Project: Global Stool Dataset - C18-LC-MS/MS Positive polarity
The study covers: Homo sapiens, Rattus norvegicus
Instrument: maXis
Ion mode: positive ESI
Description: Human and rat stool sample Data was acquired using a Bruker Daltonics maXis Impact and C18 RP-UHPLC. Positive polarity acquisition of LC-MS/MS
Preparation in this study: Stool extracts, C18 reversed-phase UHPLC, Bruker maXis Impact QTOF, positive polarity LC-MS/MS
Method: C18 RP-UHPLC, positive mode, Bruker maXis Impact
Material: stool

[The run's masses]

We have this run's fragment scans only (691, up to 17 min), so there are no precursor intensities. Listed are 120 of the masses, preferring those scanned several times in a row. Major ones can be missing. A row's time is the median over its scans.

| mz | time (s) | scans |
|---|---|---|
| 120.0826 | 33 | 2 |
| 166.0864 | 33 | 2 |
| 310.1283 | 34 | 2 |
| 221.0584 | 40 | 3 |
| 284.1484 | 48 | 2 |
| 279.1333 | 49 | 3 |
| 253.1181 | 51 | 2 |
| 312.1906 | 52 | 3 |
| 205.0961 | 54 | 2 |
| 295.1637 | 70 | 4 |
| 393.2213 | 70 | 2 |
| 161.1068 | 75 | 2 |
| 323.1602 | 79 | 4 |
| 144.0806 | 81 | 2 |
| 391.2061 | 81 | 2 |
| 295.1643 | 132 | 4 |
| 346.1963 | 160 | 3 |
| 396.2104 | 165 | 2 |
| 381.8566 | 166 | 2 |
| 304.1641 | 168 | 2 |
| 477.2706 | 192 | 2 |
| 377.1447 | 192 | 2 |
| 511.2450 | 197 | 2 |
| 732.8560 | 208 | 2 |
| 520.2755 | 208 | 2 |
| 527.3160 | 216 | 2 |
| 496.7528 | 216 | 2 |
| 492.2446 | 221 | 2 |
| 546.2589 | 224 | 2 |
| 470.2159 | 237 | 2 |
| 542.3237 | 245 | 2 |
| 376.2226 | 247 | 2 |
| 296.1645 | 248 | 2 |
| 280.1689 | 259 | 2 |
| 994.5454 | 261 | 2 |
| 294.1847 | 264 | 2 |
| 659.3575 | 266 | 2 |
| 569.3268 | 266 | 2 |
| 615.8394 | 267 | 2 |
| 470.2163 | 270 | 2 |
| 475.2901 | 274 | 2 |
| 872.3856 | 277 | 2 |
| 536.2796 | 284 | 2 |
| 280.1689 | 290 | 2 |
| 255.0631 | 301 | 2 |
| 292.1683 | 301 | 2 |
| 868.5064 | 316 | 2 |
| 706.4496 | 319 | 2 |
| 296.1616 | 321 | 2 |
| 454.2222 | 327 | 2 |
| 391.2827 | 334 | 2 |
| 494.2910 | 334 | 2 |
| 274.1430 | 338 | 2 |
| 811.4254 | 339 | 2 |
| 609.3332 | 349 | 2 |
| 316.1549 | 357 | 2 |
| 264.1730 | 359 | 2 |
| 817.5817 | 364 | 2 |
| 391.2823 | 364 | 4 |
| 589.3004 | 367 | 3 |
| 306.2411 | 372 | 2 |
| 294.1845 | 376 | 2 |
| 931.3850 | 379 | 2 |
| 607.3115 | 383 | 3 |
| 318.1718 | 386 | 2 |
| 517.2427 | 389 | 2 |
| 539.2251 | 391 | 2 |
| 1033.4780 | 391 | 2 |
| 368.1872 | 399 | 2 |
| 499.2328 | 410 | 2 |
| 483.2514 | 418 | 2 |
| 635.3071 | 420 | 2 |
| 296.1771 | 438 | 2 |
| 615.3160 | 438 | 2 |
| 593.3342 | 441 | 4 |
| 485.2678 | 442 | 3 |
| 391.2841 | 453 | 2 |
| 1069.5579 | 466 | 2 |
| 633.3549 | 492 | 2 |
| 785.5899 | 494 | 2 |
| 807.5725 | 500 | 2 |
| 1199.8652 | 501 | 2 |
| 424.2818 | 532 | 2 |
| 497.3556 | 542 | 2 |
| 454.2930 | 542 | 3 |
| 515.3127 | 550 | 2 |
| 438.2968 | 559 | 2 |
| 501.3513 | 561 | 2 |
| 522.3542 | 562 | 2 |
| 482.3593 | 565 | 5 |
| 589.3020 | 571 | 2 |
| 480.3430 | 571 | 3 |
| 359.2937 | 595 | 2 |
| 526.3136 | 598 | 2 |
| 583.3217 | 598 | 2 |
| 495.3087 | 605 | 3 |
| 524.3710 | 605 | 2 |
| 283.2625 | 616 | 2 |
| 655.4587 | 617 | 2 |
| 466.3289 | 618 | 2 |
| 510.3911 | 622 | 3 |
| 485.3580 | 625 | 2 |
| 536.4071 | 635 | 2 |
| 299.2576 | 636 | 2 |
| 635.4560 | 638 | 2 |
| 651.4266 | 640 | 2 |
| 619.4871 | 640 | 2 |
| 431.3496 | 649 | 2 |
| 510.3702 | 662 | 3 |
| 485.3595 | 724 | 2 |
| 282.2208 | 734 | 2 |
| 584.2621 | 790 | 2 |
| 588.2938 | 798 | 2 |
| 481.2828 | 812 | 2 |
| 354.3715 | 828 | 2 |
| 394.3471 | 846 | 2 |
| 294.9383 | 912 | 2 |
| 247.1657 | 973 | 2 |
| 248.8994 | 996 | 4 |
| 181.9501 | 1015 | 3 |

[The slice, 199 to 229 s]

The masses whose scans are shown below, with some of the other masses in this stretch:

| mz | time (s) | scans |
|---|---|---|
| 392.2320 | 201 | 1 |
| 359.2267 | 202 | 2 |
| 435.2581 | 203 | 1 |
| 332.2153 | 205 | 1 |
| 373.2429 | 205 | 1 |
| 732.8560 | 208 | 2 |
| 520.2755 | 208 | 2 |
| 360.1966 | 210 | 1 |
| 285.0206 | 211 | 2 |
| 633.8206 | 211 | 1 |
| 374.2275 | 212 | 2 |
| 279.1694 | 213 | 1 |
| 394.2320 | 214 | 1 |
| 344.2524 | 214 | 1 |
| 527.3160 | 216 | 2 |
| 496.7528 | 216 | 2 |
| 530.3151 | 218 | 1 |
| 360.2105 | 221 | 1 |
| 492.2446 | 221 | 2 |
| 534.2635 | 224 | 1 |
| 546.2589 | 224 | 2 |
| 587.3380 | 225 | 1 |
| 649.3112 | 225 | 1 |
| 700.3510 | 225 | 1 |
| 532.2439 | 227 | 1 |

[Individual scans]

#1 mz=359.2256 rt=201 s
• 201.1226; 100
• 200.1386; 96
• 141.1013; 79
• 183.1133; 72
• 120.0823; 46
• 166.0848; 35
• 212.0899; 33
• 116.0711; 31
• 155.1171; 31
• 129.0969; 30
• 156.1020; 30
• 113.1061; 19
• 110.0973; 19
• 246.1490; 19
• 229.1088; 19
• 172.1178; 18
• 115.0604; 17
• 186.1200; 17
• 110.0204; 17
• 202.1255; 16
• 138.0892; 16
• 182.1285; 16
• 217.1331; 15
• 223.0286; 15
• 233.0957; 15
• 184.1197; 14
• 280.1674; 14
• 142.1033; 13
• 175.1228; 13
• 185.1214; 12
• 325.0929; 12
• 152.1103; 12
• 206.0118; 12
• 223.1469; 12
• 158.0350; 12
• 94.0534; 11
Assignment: [M+H]+ of C16H30N4O5; a weak lead is Asn-Ile-Leu, CCC(C)C(NC(=O)C(N)CC(N)=O)C(=O)NC(CC(C)C)C(=O)O or something close to it. This scan alone may not settle the call. Confidence 0.50.
Peak assignments:
  113.1061 C6H13N2+
  116.0711 C5H10NO2+
  138.0892 C6H10N4+•
  141.1013 C7H13N2O+
  155.1171 C8H15N2O+
  156.1020 C8H14NO2+
  166.0848 C9H12NO2+ (loss of C7H19N3O3)
  175.1228 C11H15N2+
  182.1285 C9H16N3O+ (loss of C7H15NO4)
  183.1133 C9H15N2O2+ (loss of C7H16N2O3)
  200.1386 C9H18N3O2+ (loss of C7H13NO3)
  201.1226 C9H17N2O3+ (loss of C7H14N2O2)
  212.0899 C10H14NO4+ (loss of C6H17N3O)
  217.1331 C13H17N2O+
  229.1088 C14H15NO2+•
  246.1490 C15H20NO2+

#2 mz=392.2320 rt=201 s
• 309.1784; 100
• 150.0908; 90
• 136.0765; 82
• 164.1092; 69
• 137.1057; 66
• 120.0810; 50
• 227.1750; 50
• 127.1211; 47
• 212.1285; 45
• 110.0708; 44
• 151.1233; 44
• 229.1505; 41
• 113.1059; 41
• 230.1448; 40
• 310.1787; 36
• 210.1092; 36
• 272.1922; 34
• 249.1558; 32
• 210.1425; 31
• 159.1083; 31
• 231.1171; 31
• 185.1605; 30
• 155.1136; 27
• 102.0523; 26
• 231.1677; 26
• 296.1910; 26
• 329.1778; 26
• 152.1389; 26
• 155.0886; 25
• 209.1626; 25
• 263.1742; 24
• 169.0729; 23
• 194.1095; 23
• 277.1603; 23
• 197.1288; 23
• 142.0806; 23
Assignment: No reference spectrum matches. Formula: undetermined. Low-mass fragments fit 151.1233 C9H15N2+, 120.0810 C8H10N+, 113.1059 C6H13N2+. Often a marker: 120.0810 (phenylalanine immonium); isomers are possible.

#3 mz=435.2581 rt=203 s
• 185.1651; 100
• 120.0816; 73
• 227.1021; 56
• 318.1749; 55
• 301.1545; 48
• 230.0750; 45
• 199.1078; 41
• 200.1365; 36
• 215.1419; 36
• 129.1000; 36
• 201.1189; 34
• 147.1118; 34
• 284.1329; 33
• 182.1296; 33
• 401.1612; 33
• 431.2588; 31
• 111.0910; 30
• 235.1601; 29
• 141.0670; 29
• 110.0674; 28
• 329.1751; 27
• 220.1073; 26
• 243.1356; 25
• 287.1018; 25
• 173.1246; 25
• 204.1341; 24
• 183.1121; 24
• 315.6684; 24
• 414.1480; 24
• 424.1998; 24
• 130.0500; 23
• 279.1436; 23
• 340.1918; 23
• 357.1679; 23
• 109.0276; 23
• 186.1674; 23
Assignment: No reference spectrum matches. Formula: undetermined. Low-mass fragments fit 147.1118 C6H15N2O2+, 130.0500 C5H8NO3+, 111.0910 C6H11N2+.

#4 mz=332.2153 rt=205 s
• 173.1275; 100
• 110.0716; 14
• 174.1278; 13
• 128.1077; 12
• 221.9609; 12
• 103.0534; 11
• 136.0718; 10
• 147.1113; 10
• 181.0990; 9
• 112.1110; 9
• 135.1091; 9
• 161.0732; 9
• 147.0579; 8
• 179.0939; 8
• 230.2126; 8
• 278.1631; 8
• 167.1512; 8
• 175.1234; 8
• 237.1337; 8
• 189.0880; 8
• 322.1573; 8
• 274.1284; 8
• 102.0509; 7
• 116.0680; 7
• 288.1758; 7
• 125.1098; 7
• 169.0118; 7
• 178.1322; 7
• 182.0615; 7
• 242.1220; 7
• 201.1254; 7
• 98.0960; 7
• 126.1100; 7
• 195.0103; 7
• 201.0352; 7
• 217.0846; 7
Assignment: Likely formula C15H29N3O5 ([M+H]+, ion C15H30N3O5+). This scan alone may not settle the call. Confidence 0.75.
Peak assignments:
  98.0960 C6H12N+
  103.0534 C8H7+
  110.0716 C5H8N3+
  112.1110 C7H14N+
  136.0718 C3H10N3O3+ (loss of C12H20O2)
  147.1113 C6H15N2O2+ (loss of C9H15NO3)
  169.0118 C7H5O5+
  173.1275 C8H17N2O2+ (loss of C7H13NO3)
  174.1278 C12H16N+
  175.1234 C11H15N2+
  178.1322 C10H16N3+

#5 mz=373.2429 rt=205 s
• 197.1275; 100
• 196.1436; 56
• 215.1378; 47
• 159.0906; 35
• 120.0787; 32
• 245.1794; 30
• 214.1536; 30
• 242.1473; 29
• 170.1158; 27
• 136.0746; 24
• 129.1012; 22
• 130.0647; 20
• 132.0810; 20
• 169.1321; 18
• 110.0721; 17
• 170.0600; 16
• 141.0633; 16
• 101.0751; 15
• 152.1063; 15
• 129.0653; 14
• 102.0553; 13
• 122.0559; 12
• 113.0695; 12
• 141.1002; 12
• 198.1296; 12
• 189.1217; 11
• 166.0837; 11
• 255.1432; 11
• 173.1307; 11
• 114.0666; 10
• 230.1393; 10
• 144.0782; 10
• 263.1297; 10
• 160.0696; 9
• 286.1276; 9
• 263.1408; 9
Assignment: Likely formula C17H32N4O5 ([M+H]+, ion C17H33N4O5+). Confidence 0.79.
Peak assignments:
  102.0553 C4H8NO2+
  113.0695 C5H9N2O+
  114.0666 C4H8N3O+
  129.0653 C5H9N2O2+
  129.1012 C6H13N2O+
  130.0647 C9H8N+
  132.0810 C9H10N+
  136.0746 C8H10NO+
  152.1063 C9H14NO+
  159.0906 C10H11N2+
  169.1321 C9H17N2O+
  170.0600 C11H8NO+
  173.1307 C13H17+
  189.1217 C8H17N2O3+ (loss of C9H16N2O2)
  196.1436 C10H18N3O+ (loss of C7H15NO4)
  197.1275 C10H17N2O2+ (loss of C7H16N2O3)
  214.1536 C10H20N3O2+ (loss of C7H13NO3)
  215.1378 C10H19N2O3+ (loss of C7H14N2O2)
  230.1393 C11H20NO4+ (loss of C6H13N3O)
  242.1473 C11H20N3O3+ (loss of C6H13NO2)
  255.1432 C11H19N4O3+ (loss of C6H14O2)

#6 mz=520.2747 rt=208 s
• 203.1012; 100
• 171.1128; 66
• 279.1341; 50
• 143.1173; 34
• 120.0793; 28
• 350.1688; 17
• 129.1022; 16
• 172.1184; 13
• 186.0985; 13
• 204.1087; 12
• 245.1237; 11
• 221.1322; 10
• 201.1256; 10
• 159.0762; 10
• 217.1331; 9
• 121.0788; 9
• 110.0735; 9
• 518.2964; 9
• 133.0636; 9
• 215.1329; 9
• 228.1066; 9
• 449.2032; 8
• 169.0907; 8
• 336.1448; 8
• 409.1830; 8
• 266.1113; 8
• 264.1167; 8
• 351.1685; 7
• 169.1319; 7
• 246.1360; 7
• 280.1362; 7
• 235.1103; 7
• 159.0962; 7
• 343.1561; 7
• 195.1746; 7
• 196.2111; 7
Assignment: Best ion formula, uncertain: C25H38N5O7+. This scan alone may not settle the call. Confidence 0.71.
Peak assignments:
  120.0793 C8H10N+
  129.1022 C6H13N2O+
  133.0636 C9H9O+
  143.1173 C7H15N2O+
  159.0762 C6H11N2O3+
  171.1128 C8H15N2O2+
  186.0985 C6H12N5O2+
  195.1746 C13H23O+
  201.1256 C14H17O+
  203.1012 C8H15N2O4+
  204.1087 C6H14N5O3+
  217.1331 C13H17N2O+
  221.1322 C17H17+
  235.1103 C17H15O+
  245.1237 C9H17N4O4+
  264.1167 C9H18N3O6+
  266.1113 C12H16N3O4+
  279.1341 C14H19N2O4+
  336.1448 C17H22NO6+ (loss of C8H16N4O)
  350.1688 C17H24N3O5+ (loss of C8H14N2O2)
  449.2032 C21H29N4O7+ (loss of C4H9N)

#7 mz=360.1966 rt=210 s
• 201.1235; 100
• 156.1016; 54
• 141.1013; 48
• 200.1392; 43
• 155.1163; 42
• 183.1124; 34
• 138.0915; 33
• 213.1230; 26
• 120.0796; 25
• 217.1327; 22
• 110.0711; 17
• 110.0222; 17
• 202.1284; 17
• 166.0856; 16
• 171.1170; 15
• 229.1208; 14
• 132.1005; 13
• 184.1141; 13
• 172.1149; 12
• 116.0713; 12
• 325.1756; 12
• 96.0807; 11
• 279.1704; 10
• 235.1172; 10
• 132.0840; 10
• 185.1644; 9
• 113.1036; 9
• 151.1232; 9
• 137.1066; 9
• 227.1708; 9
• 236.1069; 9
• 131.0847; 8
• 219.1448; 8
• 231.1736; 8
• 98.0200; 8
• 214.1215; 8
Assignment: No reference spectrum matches. Formula: undetermined. Low-mass fragments fit 171.1170 C13H15+, 151.1232 C9H15N2+, 138.0915 C8H12NO+, 137.1066 C8H13N2+, 131.0847 C10H11+, 120.0796 C8H10N+, 96.0807 C6H10N+. Often a marker: 120.0796 (phenylalanine immonium); isomers are possible.

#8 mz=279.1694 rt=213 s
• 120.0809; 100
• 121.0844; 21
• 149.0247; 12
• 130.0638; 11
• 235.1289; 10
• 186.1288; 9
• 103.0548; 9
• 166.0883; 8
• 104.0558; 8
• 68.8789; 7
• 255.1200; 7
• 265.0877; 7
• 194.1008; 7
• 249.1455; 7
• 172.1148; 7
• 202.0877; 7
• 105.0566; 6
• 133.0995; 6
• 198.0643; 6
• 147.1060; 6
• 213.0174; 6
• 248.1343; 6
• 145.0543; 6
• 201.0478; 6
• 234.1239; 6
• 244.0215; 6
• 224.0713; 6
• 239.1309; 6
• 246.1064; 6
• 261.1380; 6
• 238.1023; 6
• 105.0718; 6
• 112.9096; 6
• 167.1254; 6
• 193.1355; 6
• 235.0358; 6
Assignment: Likely formula C15H22N2O3 ([M+H]+, ion C15H23N2O3+). Confidence 0.83. Class: Carboxylic acids and derivatives.
Ranked candidates for C15H22N2O3 [M+H]+:
  2-(pentylcarbamoylamino)-3-phenylpropanoic acid, CCCCCNC(=O)NC(Cc1ccccc1)C(=O)O 0.06
  2-(6-aminohexanoylamino)-3-phenylpropanoic acid, NCCCCCC(=O)NC(Cc1ccccc1)C(=O)O (in silico) 0.04
  not listed 0.90
Peak assignments:
  103.0548 C8H7+ (loss of C7H16N2O3)
  120.0809 C8H10N+ (loss of C7H13NO3)
  130.0638 C9H8N+ (loss of C6H15NO3)

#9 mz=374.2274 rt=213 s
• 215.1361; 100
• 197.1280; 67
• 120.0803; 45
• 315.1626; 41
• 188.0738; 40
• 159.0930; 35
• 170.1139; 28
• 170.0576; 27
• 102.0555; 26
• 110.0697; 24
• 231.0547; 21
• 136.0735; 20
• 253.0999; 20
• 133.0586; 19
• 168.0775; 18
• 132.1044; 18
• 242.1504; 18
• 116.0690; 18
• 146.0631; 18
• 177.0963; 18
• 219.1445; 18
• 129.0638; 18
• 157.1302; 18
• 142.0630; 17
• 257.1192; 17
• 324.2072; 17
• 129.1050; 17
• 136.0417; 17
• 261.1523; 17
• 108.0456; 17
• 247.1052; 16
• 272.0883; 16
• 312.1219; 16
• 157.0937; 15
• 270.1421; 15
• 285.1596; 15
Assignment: Best ion formula, uncertain: C17H32N3O6+.

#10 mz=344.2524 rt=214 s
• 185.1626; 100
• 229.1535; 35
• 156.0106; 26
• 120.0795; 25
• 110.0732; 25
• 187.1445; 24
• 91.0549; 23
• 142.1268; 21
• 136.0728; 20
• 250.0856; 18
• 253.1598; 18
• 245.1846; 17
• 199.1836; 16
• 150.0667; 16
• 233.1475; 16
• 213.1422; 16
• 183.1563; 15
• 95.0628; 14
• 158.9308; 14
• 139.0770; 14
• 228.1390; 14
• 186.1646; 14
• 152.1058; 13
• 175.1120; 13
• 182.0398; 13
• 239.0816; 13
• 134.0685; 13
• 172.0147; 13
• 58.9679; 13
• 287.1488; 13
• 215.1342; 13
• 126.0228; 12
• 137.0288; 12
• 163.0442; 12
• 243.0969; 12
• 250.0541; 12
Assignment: Best ion formula, uncertain: C17H34N3O4+. This scan alone may not settle the call. Some main peaks are unassigned, so the spectrum may be mixed.

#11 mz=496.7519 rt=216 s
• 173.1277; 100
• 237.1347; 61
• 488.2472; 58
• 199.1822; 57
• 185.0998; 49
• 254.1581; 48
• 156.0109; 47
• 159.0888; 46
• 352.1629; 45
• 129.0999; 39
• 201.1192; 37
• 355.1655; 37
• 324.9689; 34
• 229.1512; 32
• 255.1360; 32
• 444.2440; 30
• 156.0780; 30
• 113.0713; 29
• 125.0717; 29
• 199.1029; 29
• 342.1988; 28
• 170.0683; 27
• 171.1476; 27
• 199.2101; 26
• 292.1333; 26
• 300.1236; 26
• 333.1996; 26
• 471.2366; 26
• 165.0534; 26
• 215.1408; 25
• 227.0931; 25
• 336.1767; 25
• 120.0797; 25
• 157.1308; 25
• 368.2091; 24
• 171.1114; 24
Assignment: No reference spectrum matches. Formula: undetermined. Low-mass fragments fit 120.0797 C8H10N+, 113.0713 C5H9N2O+. Often a marker: 120.0797 (phenylalanine immonium); isomers are possible.

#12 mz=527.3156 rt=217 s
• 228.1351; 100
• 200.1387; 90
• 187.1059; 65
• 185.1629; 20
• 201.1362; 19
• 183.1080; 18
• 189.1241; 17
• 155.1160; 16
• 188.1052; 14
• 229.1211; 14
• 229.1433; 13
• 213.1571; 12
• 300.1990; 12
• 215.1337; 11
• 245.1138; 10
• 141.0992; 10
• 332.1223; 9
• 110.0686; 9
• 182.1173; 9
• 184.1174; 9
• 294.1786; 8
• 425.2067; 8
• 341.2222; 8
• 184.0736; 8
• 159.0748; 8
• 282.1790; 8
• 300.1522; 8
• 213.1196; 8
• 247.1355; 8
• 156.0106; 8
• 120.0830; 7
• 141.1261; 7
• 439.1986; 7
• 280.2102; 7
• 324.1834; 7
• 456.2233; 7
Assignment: Likely formula C24H42N6O7 ([M+H]+, ion C24H43N6O7+). This scan alone may not settle the call. Confidence 0.78.
Peak assignments:
  141.1261 C9H17O+
  159.0748 C6H11N2O3+
  182.1173 C10H16NO2+
  183.1080 C4H15N4O4+
  184.1174 C7H14N5O+
  189.1241 C11H15N3+•
  200.1387 C9H18N3O2+
  213.1196 C5H17N4O5+
  229.1211 C15H17O2+
  282.1790 C14H24N3O3+
  341.2222 C21H29N2O2+

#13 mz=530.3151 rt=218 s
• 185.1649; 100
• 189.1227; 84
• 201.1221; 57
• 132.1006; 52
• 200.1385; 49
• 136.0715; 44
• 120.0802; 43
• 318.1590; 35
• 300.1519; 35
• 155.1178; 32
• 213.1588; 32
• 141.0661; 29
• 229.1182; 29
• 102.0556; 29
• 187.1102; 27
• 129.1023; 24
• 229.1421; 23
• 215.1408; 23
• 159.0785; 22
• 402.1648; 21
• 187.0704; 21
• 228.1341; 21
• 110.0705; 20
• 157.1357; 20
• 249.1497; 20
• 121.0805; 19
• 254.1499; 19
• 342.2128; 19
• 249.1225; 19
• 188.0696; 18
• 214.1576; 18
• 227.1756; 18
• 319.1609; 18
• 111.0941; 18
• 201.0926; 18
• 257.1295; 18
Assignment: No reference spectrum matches. Formula: undetermined. Low-mass fragments fit 155.1178 C8H15N2O+, 129.1023 C6H13N2O+, 120.0802 C8H10N+, 102.0556 C4H8NO2+. Often a marker: 120.0802 (phenylalanine immonium); isomers are possible.

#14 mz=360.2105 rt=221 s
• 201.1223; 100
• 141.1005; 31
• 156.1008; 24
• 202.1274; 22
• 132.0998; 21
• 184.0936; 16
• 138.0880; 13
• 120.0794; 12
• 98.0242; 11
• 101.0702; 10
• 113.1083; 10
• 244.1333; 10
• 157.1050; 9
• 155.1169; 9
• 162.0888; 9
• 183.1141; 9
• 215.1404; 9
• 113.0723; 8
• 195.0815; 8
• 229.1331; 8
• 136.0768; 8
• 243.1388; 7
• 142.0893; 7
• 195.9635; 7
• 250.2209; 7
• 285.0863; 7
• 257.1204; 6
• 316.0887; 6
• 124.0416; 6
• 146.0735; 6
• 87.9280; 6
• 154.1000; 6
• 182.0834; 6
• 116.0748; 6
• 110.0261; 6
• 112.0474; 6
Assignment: Best ion formula, uncertain: C16H30N3O6+. Confidence 0.56.
Ranked candidates for C16H29N3O6 [M+H]+:
  Asp-Ile-Ile, CCC(C)C(NC(=O)C(NC(=O)C(N)CC(=O)O)C(C)CC)C(=O)O 0.21
  Asp-Ile-Leu, CCC(C)C(NC(=O)C(N)CC(=O)O)C(=O)NC(CC(C)C)C(=O)O 0.08
  Asp-Leu-Leu, CC(C)CC(NC(=O)C(CC(C)C)NC(=O)C(N)CC(=O)O)C(=O)O 0.06
  Asp-Leu-Ile, CCC(C)C(NC(=O)C(CC(C)C)NC(=O)C(N)CC(=O)O)C(=O)O 0.04
  not listed 0.61
Peak assignments:
  98.0242 C4H4NO2+
  101.0702 C4H9N2O+
  120.0794 C8H10N+
  141.1005 C7H13N2O+
  155.1169 C8H15N2O+
  156.1008 C8H14NO2+
  201.1223 C9H17N2O3+ (loss of C7H13NO3)
  229.1331 C14H17N2O+
  244.1333 C15H18NO2+

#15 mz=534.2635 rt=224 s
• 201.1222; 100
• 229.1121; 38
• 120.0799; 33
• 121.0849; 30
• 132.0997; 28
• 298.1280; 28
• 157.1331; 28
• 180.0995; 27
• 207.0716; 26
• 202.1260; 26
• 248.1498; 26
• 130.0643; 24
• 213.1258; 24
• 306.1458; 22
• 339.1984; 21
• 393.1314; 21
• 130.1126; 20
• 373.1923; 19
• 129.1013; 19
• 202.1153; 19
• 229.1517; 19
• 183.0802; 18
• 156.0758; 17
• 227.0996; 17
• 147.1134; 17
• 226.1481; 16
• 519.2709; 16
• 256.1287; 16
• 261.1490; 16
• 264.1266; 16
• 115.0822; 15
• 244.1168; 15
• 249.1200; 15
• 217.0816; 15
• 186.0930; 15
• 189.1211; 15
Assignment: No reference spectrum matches. Formula: undetermined. Low-mass fragments fit 130.0643 C9H8N+, 121.0849 C5H13O3+, 120.0799 C8H10N+. Often a marker: 130.0643 (indole methylene), 120.0799 (phenylalanine immonium); isomers are possible.

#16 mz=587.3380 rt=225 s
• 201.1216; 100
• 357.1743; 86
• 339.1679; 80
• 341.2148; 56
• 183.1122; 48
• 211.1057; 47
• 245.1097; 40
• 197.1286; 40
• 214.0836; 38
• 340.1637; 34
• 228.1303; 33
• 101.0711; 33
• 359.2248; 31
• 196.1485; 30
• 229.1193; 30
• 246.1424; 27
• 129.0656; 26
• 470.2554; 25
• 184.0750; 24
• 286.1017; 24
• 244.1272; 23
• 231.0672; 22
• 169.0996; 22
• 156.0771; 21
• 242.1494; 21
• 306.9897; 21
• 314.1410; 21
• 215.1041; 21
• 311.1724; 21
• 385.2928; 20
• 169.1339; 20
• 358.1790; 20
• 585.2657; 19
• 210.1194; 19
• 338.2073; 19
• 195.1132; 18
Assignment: Best ion formula, uncertain: C26H47N6O9+. Confidence 0.53.
Peak assignments:
  101.0711 C4H9N2O+
  129.0656 C5H9N2O2+
  169.0996 C13H13+
  169.1339 C9H17N2O+
  183.1122 C9H15N2O2+
  184.0750 C12H10NO+
  195.1132 C10H15N2O2+
  197.1286 C10H17N2O2+
  201.1216 C9H17N2O3+
  210.1194 C5H16N5O4+
  215.1041 C10H11N6+
  228.1303 C5H18N5O5+
  229.1193 C11H13N6+
  242.1494 C11H20N3O3+
  244.1272 C10H18N3O4+
  245.1097 C5H17N4O7+
  286.1017 C11H16N3O6+
  338.2073 C17H28N3O4+
  339.1679 C17H25NO6+•
  340.1637 C16H24N2O6+•
  357.1743 C15H25N4O6+
  359.2248 C11H31N6O7+

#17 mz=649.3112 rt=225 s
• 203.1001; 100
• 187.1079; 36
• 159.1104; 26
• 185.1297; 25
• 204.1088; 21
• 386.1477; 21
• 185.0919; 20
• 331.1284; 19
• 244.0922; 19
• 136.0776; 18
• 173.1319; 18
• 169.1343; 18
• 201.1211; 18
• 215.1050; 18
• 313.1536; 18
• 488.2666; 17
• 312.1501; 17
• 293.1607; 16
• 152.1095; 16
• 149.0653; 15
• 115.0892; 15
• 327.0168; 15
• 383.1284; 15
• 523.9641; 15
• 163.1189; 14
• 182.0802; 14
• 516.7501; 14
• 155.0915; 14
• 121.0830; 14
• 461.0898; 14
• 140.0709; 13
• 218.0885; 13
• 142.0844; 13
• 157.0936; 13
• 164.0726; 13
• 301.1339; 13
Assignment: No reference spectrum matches. Formula: undetermined. Low-mass fragments fit 173.1319 C13H17+, 155.0915 C6H11N4O+, 140.0709 C7H10NO2+.

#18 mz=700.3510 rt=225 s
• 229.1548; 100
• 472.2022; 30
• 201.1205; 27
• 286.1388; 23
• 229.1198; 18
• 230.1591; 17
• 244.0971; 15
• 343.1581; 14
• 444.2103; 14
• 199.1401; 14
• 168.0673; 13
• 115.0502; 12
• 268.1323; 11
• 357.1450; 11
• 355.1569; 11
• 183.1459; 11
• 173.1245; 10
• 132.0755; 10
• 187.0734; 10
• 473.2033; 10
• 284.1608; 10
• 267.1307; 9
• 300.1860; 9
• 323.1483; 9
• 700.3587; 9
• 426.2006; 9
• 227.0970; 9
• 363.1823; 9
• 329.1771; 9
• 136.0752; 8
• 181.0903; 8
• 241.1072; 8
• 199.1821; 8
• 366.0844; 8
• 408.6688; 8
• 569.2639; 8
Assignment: C37H44F2N9O3+ fits the precursor's mass; [M+H]+ of C37H43F2N9O3. Structure not assigned.
Peak assignments:
  115.0502 C4H7N2O2+
  132.0755 C4H10N3O2+
  569.2639 C32H34FN6O3+ (loss of C5H10FN3)

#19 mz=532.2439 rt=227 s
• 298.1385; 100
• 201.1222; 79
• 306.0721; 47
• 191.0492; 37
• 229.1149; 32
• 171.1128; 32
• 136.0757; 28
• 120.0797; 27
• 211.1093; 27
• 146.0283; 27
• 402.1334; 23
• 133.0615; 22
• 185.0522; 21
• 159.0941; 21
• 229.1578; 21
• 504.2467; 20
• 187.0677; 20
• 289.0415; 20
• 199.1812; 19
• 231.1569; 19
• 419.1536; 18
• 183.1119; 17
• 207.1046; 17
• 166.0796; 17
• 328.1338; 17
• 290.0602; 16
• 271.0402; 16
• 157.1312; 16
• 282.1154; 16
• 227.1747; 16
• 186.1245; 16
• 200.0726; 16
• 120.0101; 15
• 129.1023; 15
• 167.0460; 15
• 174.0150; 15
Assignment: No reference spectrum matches. Formula: undetermined. Precursor loses CO to 504.2467. Low-mass fragments fit 136.0757 C8H10NO+, 129.1023 C6H13N2O+, 120.0797 C8H10N+. Often a marker: 136.0757 (tyrosine immonium), 120.0797 (phenylalanine immonium); isomers are possible.

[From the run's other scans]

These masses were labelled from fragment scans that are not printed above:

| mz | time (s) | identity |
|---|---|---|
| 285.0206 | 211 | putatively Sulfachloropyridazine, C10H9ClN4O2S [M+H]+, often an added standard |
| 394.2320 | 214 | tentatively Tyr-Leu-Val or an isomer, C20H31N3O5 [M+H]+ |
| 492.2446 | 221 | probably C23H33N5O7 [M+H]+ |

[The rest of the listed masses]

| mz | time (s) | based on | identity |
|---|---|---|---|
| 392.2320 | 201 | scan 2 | not assigned |
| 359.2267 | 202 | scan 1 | tentatively Asn-Ile-Leu or an isomer, C16H30N4O5 [M+H]+ |
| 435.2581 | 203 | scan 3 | not assigned |
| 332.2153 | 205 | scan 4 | probably C15H29N3O5 [M+H]+ |
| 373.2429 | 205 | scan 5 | probably C17H32N4O5 [M+H]+ |
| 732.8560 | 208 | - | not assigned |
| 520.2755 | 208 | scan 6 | tentatively C25H38N5O7+ |
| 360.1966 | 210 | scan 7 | not assigned |
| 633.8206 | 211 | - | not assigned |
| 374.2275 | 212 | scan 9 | tentatively C17H32N3O6+ |
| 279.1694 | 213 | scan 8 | probably C15H22N2O3 [M+H]+ |
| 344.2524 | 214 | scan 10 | tentatively C17H34N3O4+ (the spectrum may be mixed) |
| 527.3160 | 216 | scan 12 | probably C24H42N6O7 [M+H]+ |
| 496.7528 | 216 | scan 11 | not assigned |
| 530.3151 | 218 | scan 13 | not assigned |
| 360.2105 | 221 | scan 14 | tentatively C16H30N3O6+ |
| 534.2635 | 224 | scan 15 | not assigned |
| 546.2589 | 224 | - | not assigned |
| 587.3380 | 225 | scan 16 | tentatively C26H47N6O9+ |
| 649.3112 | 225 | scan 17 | not assigned |
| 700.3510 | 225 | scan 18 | probably C37H43F2N9O3 [M+H]+ |
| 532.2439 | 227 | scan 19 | not assigned |